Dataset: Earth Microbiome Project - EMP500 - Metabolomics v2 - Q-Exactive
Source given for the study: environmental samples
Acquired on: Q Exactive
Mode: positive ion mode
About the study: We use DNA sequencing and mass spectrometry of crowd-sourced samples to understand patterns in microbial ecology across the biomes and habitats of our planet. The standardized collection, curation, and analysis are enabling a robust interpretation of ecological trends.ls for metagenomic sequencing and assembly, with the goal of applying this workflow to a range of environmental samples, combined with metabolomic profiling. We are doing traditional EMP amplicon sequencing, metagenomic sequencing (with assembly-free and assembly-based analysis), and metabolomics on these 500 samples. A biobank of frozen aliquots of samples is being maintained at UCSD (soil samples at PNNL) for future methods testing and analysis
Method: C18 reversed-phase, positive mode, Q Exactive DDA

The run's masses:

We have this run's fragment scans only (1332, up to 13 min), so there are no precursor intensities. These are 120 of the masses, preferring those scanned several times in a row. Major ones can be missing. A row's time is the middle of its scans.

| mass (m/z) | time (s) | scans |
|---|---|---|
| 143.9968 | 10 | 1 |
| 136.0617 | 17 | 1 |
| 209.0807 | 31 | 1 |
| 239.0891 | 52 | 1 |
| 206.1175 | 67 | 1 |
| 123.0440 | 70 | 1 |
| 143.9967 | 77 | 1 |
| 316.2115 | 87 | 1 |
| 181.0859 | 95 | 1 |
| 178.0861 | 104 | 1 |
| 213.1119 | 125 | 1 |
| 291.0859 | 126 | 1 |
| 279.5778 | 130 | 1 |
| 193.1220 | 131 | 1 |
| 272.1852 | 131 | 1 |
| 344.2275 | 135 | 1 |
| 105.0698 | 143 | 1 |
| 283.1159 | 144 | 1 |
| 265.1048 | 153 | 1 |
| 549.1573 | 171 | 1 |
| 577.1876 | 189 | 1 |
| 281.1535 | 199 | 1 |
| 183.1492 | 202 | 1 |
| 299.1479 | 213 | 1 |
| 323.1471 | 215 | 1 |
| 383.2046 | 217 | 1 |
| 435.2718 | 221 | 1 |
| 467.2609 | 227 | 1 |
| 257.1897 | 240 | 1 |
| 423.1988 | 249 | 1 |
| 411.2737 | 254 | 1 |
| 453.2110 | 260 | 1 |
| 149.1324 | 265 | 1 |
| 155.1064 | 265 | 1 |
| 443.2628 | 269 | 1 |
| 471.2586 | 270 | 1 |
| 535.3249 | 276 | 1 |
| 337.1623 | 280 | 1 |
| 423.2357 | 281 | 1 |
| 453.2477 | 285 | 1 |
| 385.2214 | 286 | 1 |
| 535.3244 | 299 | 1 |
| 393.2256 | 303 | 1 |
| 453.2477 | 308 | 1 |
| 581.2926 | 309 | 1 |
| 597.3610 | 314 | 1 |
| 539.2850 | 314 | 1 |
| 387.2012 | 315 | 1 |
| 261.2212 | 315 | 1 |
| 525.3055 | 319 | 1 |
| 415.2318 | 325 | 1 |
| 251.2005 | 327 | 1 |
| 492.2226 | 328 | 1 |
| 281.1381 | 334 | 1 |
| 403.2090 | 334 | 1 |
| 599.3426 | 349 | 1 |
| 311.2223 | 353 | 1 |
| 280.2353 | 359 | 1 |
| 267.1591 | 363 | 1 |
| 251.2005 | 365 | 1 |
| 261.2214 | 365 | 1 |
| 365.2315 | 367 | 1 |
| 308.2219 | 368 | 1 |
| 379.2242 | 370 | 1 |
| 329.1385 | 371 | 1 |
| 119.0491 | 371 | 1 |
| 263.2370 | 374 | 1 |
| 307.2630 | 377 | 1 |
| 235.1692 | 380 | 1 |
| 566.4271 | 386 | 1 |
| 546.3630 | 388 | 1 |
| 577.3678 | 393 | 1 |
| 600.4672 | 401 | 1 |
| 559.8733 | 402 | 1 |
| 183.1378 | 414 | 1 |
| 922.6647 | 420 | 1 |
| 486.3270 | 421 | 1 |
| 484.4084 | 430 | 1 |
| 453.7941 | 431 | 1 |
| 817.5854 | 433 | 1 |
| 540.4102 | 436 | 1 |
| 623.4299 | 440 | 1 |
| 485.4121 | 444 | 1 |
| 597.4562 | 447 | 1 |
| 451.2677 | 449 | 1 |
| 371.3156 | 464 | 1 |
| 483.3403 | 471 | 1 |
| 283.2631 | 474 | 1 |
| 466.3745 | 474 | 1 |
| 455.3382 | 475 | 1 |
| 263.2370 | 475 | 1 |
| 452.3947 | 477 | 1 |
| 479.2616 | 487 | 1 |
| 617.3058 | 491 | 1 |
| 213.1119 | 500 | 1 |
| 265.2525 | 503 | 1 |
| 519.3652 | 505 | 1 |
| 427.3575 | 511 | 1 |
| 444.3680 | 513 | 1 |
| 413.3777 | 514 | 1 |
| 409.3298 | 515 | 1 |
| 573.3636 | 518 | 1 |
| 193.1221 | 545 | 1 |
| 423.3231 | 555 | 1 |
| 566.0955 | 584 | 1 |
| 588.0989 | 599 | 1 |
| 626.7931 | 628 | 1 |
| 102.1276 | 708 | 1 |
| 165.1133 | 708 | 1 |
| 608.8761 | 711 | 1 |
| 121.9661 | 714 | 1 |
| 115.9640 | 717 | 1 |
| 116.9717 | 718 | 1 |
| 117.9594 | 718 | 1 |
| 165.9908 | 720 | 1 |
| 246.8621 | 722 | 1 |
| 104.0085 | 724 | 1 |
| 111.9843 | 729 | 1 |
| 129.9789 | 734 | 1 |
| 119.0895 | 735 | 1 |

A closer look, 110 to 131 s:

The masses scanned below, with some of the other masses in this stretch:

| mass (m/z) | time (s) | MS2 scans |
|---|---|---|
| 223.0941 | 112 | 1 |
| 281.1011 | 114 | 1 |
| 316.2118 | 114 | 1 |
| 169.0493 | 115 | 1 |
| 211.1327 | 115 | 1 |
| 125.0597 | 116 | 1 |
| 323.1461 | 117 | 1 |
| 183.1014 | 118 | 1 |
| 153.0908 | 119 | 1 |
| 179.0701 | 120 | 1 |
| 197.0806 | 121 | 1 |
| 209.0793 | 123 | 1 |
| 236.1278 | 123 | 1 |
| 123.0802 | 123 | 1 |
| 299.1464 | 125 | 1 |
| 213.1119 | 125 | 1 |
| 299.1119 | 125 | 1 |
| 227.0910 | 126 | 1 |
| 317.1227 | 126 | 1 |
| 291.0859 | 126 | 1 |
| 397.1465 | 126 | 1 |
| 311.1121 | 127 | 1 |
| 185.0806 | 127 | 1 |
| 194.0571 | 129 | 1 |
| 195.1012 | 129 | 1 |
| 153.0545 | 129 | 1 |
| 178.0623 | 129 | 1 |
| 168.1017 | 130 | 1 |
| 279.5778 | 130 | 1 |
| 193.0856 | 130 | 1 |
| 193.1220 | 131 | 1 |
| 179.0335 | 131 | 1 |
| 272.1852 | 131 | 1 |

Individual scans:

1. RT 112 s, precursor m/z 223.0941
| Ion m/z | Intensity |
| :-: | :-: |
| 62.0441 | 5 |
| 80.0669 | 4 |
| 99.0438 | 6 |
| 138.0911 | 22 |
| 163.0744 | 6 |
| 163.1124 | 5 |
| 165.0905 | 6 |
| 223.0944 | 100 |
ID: Tentative composition C10H16NaO4+. This scan alone may not settle the call.

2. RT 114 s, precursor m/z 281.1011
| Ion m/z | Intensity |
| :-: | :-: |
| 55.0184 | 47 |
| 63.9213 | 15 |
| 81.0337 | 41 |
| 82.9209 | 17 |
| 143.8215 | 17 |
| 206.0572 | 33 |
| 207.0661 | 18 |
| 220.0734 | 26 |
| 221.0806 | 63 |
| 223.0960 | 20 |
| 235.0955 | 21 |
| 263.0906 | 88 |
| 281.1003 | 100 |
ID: Tentative composition C14H17O6+. This scan alone may not settle the call. Estimated probability 0.66.
Peak assignments: m/z 281.1003 C14H17O6+ precursor | m/z 263.0906 C14H15O5+ loss of H2O | m/z 235.0955 C13H15O4+ loss of CH2O2 | m/z 223.0960 C12H15O4+ loss of C2H2O2 | m/z 221.0806 C12H13O4+ loss of C2H4O2 | m/z 220.0734 C12H12O4+• | m/z 206.0572 C11H10O4+• | m/z 81.0337 C5H5O+ | m/z 55.0184 C3H3O+

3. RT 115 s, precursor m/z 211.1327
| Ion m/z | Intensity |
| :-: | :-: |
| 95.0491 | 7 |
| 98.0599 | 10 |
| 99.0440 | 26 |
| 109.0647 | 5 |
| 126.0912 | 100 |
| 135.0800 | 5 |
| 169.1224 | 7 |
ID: Likely formula C12H18O3 ([M+H]+, ion C12H19O3+). Much of the strong signal is not assigned to this ion.

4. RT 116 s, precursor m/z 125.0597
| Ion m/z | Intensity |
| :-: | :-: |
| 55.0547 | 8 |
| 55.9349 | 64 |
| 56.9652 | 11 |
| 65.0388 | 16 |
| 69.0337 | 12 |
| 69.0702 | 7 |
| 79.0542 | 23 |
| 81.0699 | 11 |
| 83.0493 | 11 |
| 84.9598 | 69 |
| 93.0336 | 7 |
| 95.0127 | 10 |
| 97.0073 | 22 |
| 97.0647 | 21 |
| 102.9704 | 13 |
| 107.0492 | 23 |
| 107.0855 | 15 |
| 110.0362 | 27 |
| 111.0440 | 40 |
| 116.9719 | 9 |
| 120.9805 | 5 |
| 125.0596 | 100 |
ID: Ion formula C7H9O2+; adduct and structure open.

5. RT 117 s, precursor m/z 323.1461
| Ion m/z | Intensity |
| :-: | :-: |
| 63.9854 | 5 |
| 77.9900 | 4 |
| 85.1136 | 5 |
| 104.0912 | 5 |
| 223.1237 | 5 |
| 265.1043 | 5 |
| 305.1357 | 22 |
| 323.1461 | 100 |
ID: Tentative composition C15H24NaO6+. Estimated probability 0.86.
Peak assignments: m/z 323.1461 C15H24NaO6+ precursor | m/z 305.1357 C15H22NaO5+ loss of H2O | m/z 265.1043 C12H18NaO5+ loss of C3H6O

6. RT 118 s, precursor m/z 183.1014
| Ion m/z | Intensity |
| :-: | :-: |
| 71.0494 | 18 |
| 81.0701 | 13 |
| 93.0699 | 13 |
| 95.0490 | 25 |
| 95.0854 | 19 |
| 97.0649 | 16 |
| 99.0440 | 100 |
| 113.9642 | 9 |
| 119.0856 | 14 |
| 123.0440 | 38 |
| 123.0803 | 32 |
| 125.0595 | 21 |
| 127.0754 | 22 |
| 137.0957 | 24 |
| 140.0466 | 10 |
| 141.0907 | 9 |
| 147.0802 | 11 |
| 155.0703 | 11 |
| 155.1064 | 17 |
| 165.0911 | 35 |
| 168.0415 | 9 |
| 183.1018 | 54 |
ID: Ion formula C10H15O3+; adduct and structure open. Estimated probability 1.00.
Peak assignments: m/z 183.1018 C10H15O3+ precursor | m/z 165.0911 C10H13O2+ loss of H2O | m/z 155.1064 C9H15O2+ loss of CO | m/z 155.0703 C8H11O3+ loss of C2H4 | m/z 147.0802 C10H11O+ loss of 2 H2O | m/z 141.0907 C8H13O2+ loss of C2H2O | m/z 140.0466 C7H8O3+• | m/z 137.0957 C9H13O+ loss of CH2O2 | m/z 127.0754 C7H11O2+ loss of C3H4O | m/z 125.0595 C7H9O2+ loss of C3H6O | m/z 123.0803 C8H11O+ loss of C2H4O2 | m/z 123.0440 C7H7O2+ loss of C3H8O | m/z 119.0856 C9H11+ loss of CH2O2 + H2O | m/z 99.0440 C5H7O2+ loss of C5H8O | m/z 97.0649 C6H9O+ loss of C4H6O2 | m/z 95.0854 C7H11+ loss of C3H4O3 | m/z 95.0490 C6H7O+ loss of C4H8O2 | m/z 93.0699 C7H9+ loss of C3H6O3 | m/z 81.0701 C6H9+ loss of C4H6O3 | m/z 71.0494 C4H7O+ loss of C6H8O2

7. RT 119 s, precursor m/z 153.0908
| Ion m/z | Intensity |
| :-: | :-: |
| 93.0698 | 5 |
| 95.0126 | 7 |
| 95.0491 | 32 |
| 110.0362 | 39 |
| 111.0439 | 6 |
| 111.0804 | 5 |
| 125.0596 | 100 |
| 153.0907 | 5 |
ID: Ion formula C9H13O2+; adduct and structure open. Estimated probability 1.00.
Peak assignments: m/z 153.0907 C9H13O2+ precursor | m/z 125.0596 C7H9O2+ loss of C2H4 | m/z 111.0804 C7H11O+ loss of C2H2O | m/z 111.0439 C6H7O2+ loss of C3H6 | m/z 110.0362 C6H6O2+• | m/z 95.0491 C6H7O+ loss of C3H6O | m/z 95.0126 C5H3O2+ loss of C4H10 | m/z 93.0698 C7H9+ loss of C2H4O2

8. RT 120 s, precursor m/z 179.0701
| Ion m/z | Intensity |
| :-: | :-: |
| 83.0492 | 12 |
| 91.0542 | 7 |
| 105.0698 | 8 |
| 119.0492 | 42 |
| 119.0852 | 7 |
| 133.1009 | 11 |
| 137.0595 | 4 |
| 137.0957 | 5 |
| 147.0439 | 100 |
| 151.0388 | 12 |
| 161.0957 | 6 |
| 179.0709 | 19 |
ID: Ion formula C10H11O3+; adduct and structure open. Estimated probability 1.00.
Peak assignments: m/z 179.0709 C10H11O3+ precursor | m/z 151.0388 C8H7O3+ loss of C2H4 | m/z 147.0439 C9H7O2+ loss of CH4O | m/z 137.0595 C8H9O2+ loss of C2H2O | m/z 119.0492 C8H7O+ loss of C2H4O2 | m/z 105.0698 C8H9+ loss of C2H2O3 | m/z 91.0542 C7H7+ loss of C3H4O3 | m/z 83.0492 C5H7O+ loss of C5H4O2

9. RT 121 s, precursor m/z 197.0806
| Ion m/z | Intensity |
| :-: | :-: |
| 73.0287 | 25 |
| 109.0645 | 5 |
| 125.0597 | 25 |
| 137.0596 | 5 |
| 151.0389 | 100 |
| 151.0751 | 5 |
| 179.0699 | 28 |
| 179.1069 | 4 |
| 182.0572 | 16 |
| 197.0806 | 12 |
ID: Ion formula C10H13O4+; adduct and structure open. Estimated probability 1.00. Likely class: Organooxygen compounds.
Peak assignments: m/z 197.0806 C10H13O4+ precursor | m/z 182.0572 C9H10O4+• | m/z 179.0699 C10H11O3+ loss of H2O | m/z 151.0751 C9H11O2+ loss of CH2O2 | m/z 151.0389 C8H7O3+ loss of C2H6O | m/z 137.0596 C8H9O2+ loss of C2H4O2 | m/z 125.0597 C7H9O2+ loss of C3H4O2 | m/z 109.0645 C7H9O+ loss of C3H4O3 | m/z 73.0287 C3H5O2+ loss of C7H8O2

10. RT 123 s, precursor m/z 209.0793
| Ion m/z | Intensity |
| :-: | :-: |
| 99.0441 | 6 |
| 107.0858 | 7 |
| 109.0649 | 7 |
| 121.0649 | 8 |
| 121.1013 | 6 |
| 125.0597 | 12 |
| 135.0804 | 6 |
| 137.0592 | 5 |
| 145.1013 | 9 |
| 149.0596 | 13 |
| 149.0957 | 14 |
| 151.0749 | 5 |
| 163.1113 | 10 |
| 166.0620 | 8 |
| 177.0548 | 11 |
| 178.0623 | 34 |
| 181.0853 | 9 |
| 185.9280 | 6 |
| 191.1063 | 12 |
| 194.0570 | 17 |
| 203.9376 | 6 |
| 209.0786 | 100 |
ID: Mass differences fit CO to 181.0853. Fragments with one fitting formula: 149.0957 C10H13O+, 135.0804 C9H11O+, 125.0597 C7H9O2+, 121.1013 C9H13+, 121.0649 C8H9O+, 109.0649 C7H9O+, 107.0858 C8H11+, 99.0441 C5H7O2+.

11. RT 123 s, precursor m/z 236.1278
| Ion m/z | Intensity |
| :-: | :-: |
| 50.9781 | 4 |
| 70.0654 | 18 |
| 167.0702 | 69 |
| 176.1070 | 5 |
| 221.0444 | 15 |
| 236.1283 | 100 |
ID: Likely formula C13H17NO3 ([M+H]+, ion C13H18NO3+). Estimated probability 0.89.
Peak assignments: m/z 236.1283 C13H18NO3+ precursor | m/z 176.1070 C11H14NO+ loss of C2H4O2 | m/z 167.0702 C9H11O3+ loss of C4H7N | m/z 70.0654 C4H8N+ loss of C9H10O3
Candidates for C13H17NO3 [M+H]+, with the chance of each: CCCc1oc(C(=O)O)cc1CN1C=CCC1 (in silico) 0.10 | 2-[(6-methoxy-1,3-benzodioxol-4-yl)methyl]pyrrolidine, COc1cc(CC2CCCN2)c2c(c1)OCO2 0.07 | CCCc1oc(C(=O)O)cc1CN1CC=CC1 (in silico) 0.05 | not listed 0.78

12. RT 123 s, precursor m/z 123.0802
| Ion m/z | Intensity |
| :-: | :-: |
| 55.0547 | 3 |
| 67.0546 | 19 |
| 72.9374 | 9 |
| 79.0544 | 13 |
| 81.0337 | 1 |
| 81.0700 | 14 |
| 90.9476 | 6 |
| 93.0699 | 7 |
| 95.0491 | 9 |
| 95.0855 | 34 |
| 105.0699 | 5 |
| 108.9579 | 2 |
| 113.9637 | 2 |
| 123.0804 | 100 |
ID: Ion formula C8H11O+; adduct and structure open. Estimated probability 1.00.
Peak assignments: m/z 123.0804 C8H11O+ precursor | m/z 105.0699 C8H9+ loss of H2O | m/z 95.0855 C7H11+ loss of CO | m/z 95.0491 C6H7O+ loss of C2H4 | m/z 93.0699 C7H9+ loss of CH2O | m/z 81.0700 C6H9+ loss of C2H2O | m/z 81.0337 C5H5O+ loss of C3H6 | m/z 79.0544 C6H7+ loss of C2H4O | m/z 67.0546 C5H7+ loss of C3H4O | m/z 55.0547 C4H7+ loss of C4H4O

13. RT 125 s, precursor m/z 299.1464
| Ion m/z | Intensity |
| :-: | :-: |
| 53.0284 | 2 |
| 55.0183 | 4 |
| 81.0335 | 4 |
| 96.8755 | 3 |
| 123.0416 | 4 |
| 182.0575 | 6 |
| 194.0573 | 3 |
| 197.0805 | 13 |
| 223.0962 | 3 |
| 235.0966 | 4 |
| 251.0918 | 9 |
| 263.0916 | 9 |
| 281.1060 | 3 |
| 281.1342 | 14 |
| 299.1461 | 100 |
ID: Tentative composition C13H24NaO6+.

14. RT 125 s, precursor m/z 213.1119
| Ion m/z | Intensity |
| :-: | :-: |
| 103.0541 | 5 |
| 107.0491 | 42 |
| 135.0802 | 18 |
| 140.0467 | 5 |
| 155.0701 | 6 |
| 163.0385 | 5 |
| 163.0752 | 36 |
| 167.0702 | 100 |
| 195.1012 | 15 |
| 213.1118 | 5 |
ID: Ion formula C11H17O4+; adduct and structure open. Estimated probability 1.00. Likely class: Phenols.
Peak assignments: m/z 213.1118 C11H17O4+ precursor | m/z 195.1012 C11H15O3+ loss of H2O | m/z 167.0702 C9H11O3+ loss of C2H6O | m/z 163.0752 C10H11O2+ | m/z 155.0701 C8H11O3+ loss of C3H6O | m/z 135.0802 C9H11O+ loss of C2H6O3 | m/z 107.0491 C7H7O+ loss of C4H10O3 | m/z 103.0541 C8H7+

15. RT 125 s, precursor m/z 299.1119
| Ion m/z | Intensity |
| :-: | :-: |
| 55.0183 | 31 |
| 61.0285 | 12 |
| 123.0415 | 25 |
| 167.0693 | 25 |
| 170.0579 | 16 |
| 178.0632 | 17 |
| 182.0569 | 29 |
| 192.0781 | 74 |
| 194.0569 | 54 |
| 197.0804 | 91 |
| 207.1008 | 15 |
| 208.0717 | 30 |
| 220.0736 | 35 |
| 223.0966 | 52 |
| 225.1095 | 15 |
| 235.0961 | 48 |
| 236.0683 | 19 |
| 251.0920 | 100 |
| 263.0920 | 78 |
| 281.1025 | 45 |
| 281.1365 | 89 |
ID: Ion formula C14H19O7+; adduct and structure open. This scan alone may not settle the call. Estimated probability 0.93.
Peak assignments: m/z 281.1025 C14H17O6+ loss of H2O | m/z 263.0920 C14H15O5+ loss of 2 H2O | m/z 251.0920 C13H15O5+ loss of CH4O2 | m/z 236.0683 C12H12O5+• | m/z 235.0961 C13H15O4+ loss of CH2O2 + H2O | m/z 223.0966 C12H15O4+ loss of C2H4O3 | m/z 220.0736 C12H12O4+• | m/z 207.1008 C12H15O3+ loss of C2H4O4 | m/z 197.0804 C10H13O4+ loss of C4H6O3 | m/z 194.0569 C10H10O4+• | m/z 192.0781 C11H12O3+• | m/z 182.0569 C9H10O4+• | m/z 178.0632 C10H10O3+• | m/z 170.0579 C8H10O4+• | m/z 167.0693 C9H11O3+ loss of C5H8O4 | m/z 61.0285 C2H5O2+ | m/z 55.0183 C3H3O+

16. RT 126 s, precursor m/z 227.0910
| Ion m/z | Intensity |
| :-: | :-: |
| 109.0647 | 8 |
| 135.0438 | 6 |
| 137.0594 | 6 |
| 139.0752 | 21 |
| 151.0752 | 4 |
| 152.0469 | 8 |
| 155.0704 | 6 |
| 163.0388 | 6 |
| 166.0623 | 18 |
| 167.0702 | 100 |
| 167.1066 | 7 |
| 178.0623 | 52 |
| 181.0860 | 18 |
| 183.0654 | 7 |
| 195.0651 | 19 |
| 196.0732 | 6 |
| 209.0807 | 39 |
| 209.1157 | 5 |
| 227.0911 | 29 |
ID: Likely formula C11H14O5 ([M+H]+, ion C11H15O5+). Estimated probability 0.82.
Peak assignments: m/z 227.0911 C11H15O5+ precursor | m/z 209.0807 C11H13O4+ loss of H2O | m/z 195.0651 C10H11O4+ loss of CH4O | m/z 183.0654 C9H11O4+ loss of C2H4O | m/z 181.0860 C10H13O3+ loss of CH2O2 | m/z 178.0623 C10H10O3+• | m/z 167.0702 C9H11O3+ loss of C2H4O2 | m/z 166.0623 C9H10O3+• | m/z 163.0388 C9H7O3+ | m/z 155.0704 C8H11O3+ loss of C3H4O2 | m/z 151.0752 C9H11O2+ loss of C2H4O3 | m/z 139.0752 C8H11O2+ loss of C3H4O3 | m/z 137.0594 C8H9O2+ loss of C3H6O3 | m/z 135.0438 C8H7O2+ loss of C3H8O3 | m/z 109.0647 C7H9O+ loss of C4H6O4

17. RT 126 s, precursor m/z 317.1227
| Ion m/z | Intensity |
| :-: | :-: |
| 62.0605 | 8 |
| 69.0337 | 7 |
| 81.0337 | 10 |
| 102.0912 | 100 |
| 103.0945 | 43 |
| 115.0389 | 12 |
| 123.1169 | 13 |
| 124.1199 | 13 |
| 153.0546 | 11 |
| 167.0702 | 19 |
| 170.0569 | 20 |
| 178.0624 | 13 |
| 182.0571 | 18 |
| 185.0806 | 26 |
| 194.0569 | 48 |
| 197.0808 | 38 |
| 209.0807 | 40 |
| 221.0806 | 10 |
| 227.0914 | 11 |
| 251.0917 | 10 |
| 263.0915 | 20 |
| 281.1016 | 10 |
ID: Likely formula C14H20O8 ([M+H]+, ion C14H21O8+). Estimated probability 0.95.
Peak assignments: m/z 281.1016 C14H17O6+ loss of 2 H2O | m/z 263.0915 C14H15O5+ loss of 3 H2O | m/z 251.0917 C13H15O5+ | m/z 227.0914 C11H15O5+ loss of C3H6O3 | m/z 221.0806 C12H13O4+ | m/z 209.0807 C11H13O4+ loss of C3H8O4 | m/z 197.0808 C10H13O4+ loss of C4H8O4 | m/z 194.0569 C10H10O4+• | m/z 185.0806 C9H13O4+ loss of C5H8O4 | m/z 182.0571 C9H10O4+• | m/z 178.0624 C10H10O3+• | m/z 170.0569 C8H10O4+• | m/z 167.0702 C9H11O3+ loss of C5H10O5 | m/z 153.0546 C8H9O3+ loss of C6H12O5 | m/z 123.1169 C9H15+ loss of C5H6O8 | m/z 115.0389 C5H7O3+ | m/z 81.0337 C5H5O+ | m/z 69.0337 C4H5O+

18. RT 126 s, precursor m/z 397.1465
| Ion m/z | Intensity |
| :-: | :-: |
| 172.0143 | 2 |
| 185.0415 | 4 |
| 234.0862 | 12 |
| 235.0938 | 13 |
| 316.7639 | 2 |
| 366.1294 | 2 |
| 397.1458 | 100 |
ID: [M+Na]+ of C17H26O9; a weak lead is Dihydrosyringin, COc1cc(CCCO)cc(OC)c1OC1OC(CO)C(O)C(O)C1O or something close to it. Estimated probability 0.53. Likely class: Organooxygen compounds.
Peak assignments: m/z 397.1458 C17H26NaO9+ precursor | m/z 366.1294 C16H23NaO8+• | m/z 235.0938 C11H16NaO4+ loss of C6H10O5 | m/z 234.0862 C11H15NaO4+• | m/z 185.0415 C6H10NaO5+

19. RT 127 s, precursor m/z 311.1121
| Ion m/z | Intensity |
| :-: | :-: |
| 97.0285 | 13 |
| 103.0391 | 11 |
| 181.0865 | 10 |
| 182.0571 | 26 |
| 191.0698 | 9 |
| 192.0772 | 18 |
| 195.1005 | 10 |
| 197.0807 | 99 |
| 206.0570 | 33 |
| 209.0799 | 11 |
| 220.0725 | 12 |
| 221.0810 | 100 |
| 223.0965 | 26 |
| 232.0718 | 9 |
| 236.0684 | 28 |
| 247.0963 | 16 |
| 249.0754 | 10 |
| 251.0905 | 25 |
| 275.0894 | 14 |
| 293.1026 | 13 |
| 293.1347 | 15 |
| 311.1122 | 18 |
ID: Ion formula C15H19O7+; adduct and structure open. Estimated probability 0.99.
Peak assignments: m/z 311.1122 C15H19O7+ precursor | m/z 293.1026 C15H17O6+ loss of H2O | m/z 251.0905 C13H15O5+ loss of C2H4O2 | m/z 249.0754 C13H13O5+ loss of C2H6O2 | m/z 247.0963 C14H15O4+ loss of CH2O2 + H2O | m/z 236.0684 C12H12O5+• | m/z 223.0965 C12H15O4+ loss of C3H4O3 | m/z 221.0810 C12H13O4+ loss of C3H6O3 | m/z 220.0725 C12H12O4+• | m/z 209.0799 C11H13O4+ loss of C4H6O3 | m/z 206.0570 C11H10O4+• | m/z 197.0807 C10H13O4+ loss of C5H6O3 | m/z 195.1005 C11H15O3+ loss of C4H4O4 | m/z 192.0772 C11H12O3+• | m/z 191.0698 C11H11O3+ loss of C4H8O4 | m/z 182.0571 C9H10O4+• | m/z 181.0865 C10H13O3+ loss of C5H6O4 | m/z 103.0391 C4H7O3+ | m/z 97.0285 C5H5O2+

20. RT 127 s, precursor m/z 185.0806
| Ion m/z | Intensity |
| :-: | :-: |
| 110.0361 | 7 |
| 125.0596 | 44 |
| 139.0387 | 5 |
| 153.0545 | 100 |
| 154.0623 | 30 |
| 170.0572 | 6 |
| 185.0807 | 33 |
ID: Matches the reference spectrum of 3,4,5-Trimethoxyphenol. Formula C9H12O4, ion [M+H]+, structure Oc1cc(OC)c(OC)c(OC)c1. Class: Benzenoids / Phenols.
Peak assignments: m/z 185.0807 C9H13O4+ precursor | m/z 154.0623 C8H10O3+• | m/z 153.0545 C8H9O3+ loss of CH4O | m/z 139.0387 C7H7O3+ loss of C2H6O | m/z 125.0596 C7H9O2+ loss of C2H4O2

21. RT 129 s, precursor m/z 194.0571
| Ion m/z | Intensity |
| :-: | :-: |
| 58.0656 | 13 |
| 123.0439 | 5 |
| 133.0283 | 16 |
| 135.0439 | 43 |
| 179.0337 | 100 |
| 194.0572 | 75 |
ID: Reads as calcium adduct ion (CaC4H14N2O4+). Estimated probability 0.63.

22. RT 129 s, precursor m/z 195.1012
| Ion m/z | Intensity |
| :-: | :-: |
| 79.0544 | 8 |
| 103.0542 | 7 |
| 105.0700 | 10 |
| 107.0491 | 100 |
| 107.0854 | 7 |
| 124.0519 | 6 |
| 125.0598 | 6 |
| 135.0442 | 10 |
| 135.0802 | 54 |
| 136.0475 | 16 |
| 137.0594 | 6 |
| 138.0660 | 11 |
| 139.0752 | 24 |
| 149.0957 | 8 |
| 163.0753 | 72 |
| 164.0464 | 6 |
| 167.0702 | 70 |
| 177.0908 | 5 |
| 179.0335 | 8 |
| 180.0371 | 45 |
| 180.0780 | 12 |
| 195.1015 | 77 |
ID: Ion formula C11H15O3+; adduct and structure open. Estimated probability 1.00.
Peak assignments: m/z 195.1015 C11H15O3+ precursor | m/z 180.0780 C10H12O3+• | m/z 177.0908 C11H13O2+ loss of H2O | m/z 167.0702 C9H11O3+ loss of C2H4 | m/z 163.0753 C10H11O2+ loss of CH4O | m/z 149.0957 C10H13O+ loss of CH2O2 | m/z 139.0752 C8H11O2+ loss of C3H4O | m/z 137.0594 C8H9O2+ loss of C3H6O | m/z 135.0802 C9H11O+ loss of C2H4O2 | m/z 135.0442 C8H7O2+ loss of C3H8O | m/z 125.0598 C7H9O2+ loss of C4H6O | m/z 107.0854 C8H11+ loss of C3H4O3 | m/z 107.0491 C7H7O+ loss of C4H8O2 | m/z 105.0700 C8H9+ loss of C3H6O3 | m/z 103.0542 C8H7+ loss of C3H8O3 | m/z 79.0544 C6H7+ loss of C5H8O3

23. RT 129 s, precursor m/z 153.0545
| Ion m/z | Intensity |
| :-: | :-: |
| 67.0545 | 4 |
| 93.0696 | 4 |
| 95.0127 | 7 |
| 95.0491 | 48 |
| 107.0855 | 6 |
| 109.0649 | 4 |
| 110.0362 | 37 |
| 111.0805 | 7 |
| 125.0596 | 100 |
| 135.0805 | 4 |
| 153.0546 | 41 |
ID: Ion formula C8H9O3+; adduct and structure open. May be an in-source fragment. Estimated probability 1.00.
Peak assignments: m/z 153.0546 C8H9O3+ precursor | m/z 125.0596 C7H9O2+ loss of CO | m/z 110.0362 C6H6O2+• | m/z 109.0649 C7H9O+ loss of CO2 | m/z 95.0491 C6H7O+ loss of C2H2O2 | m/z 95.0127 C5H3O2+ loss of C3H6O | m/z 67.0545 C5H7+ loss of C3H2O3

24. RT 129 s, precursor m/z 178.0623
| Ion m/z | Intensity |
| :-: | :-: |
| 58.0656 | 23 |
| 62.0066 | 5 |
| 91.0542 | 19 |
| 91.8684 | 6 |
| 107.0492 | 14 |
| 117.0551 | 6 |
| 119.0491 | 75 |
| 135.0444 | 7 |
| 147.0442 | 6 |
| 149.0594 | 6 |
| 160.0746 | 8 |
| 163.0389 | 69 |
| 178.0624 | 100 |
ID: Reads as calcium adduct ion (CaC4H14N2O3+). Estimated probability 0.57.

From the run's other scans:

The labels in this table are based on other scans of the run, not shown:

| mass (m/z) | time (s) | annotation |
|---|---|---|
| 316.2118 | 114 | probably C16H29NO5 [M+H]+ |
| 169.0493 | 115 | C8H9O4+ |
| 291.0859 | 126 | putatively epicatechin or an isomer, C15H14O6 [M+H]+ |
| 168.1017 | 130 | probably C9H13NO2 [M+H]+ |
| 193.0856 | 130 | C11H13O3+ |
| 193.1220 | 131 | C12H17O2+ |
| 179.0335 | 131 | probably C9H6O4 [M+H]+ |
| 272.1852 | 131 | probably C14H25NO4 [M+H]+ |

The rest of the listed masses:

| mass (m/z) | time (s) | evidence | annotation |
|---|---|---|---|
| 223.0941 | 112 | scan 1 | tentatively C10H16NaO4+ |
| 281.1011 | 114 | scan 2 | tentatively C14H17O6+ |
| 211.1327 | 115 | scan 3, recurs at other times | probably C12H18O3 [M+H]+ (the spectrum may be mixed) (perhaps background, or a peak's tail) |
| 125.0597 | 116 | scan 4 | probably C7H9O2+ |
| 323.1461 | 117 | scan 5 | tentatively C15H24NaO6+ |
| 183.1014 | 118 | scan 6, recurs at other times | C10H15O3+ (perhaps background, or a peak's tail) |
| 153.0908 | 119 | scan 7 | C9H13O2+ |
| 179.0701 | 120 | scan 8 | C10H11O3+ |
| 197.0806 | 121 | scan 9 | C10H13O4+ |
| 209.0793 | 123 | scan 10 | unknown |
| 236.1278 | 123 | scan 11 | probably C13H17NO3 [M+H]+ |
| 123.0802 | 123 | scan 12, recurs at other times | C8H11O+ (perhaps background, or a peak's tail) |
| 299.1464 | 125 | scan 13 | tentatively C13H24NaO6+ |
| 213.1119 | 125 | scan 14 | C11H17O4+ |
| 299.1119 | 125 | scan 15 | probably C14H19O7+ |
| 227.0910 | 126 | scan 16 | probably C11H14O5 [M+H]+ |
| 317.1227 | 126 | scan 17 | probably C14H20O8 [M+H]+ |
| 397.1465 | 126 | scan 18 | tentatively Dihydrosyringin or an isomer, C17H26O9 [M+Na]+ |
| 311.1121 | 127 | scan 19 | C15H19O7+ |
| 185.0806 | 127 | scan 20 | putatively 3,4,5-Trimethoxyphenol, C9H12O4 [M+H]+ |
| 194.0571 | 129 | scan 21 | probably a calcium adduct ion |
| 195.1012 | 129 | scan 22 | C11H15O3+ |
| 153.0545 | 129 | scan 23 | C8H9O3+ |
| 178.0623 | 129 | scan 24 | probably a calcium adduct ion |
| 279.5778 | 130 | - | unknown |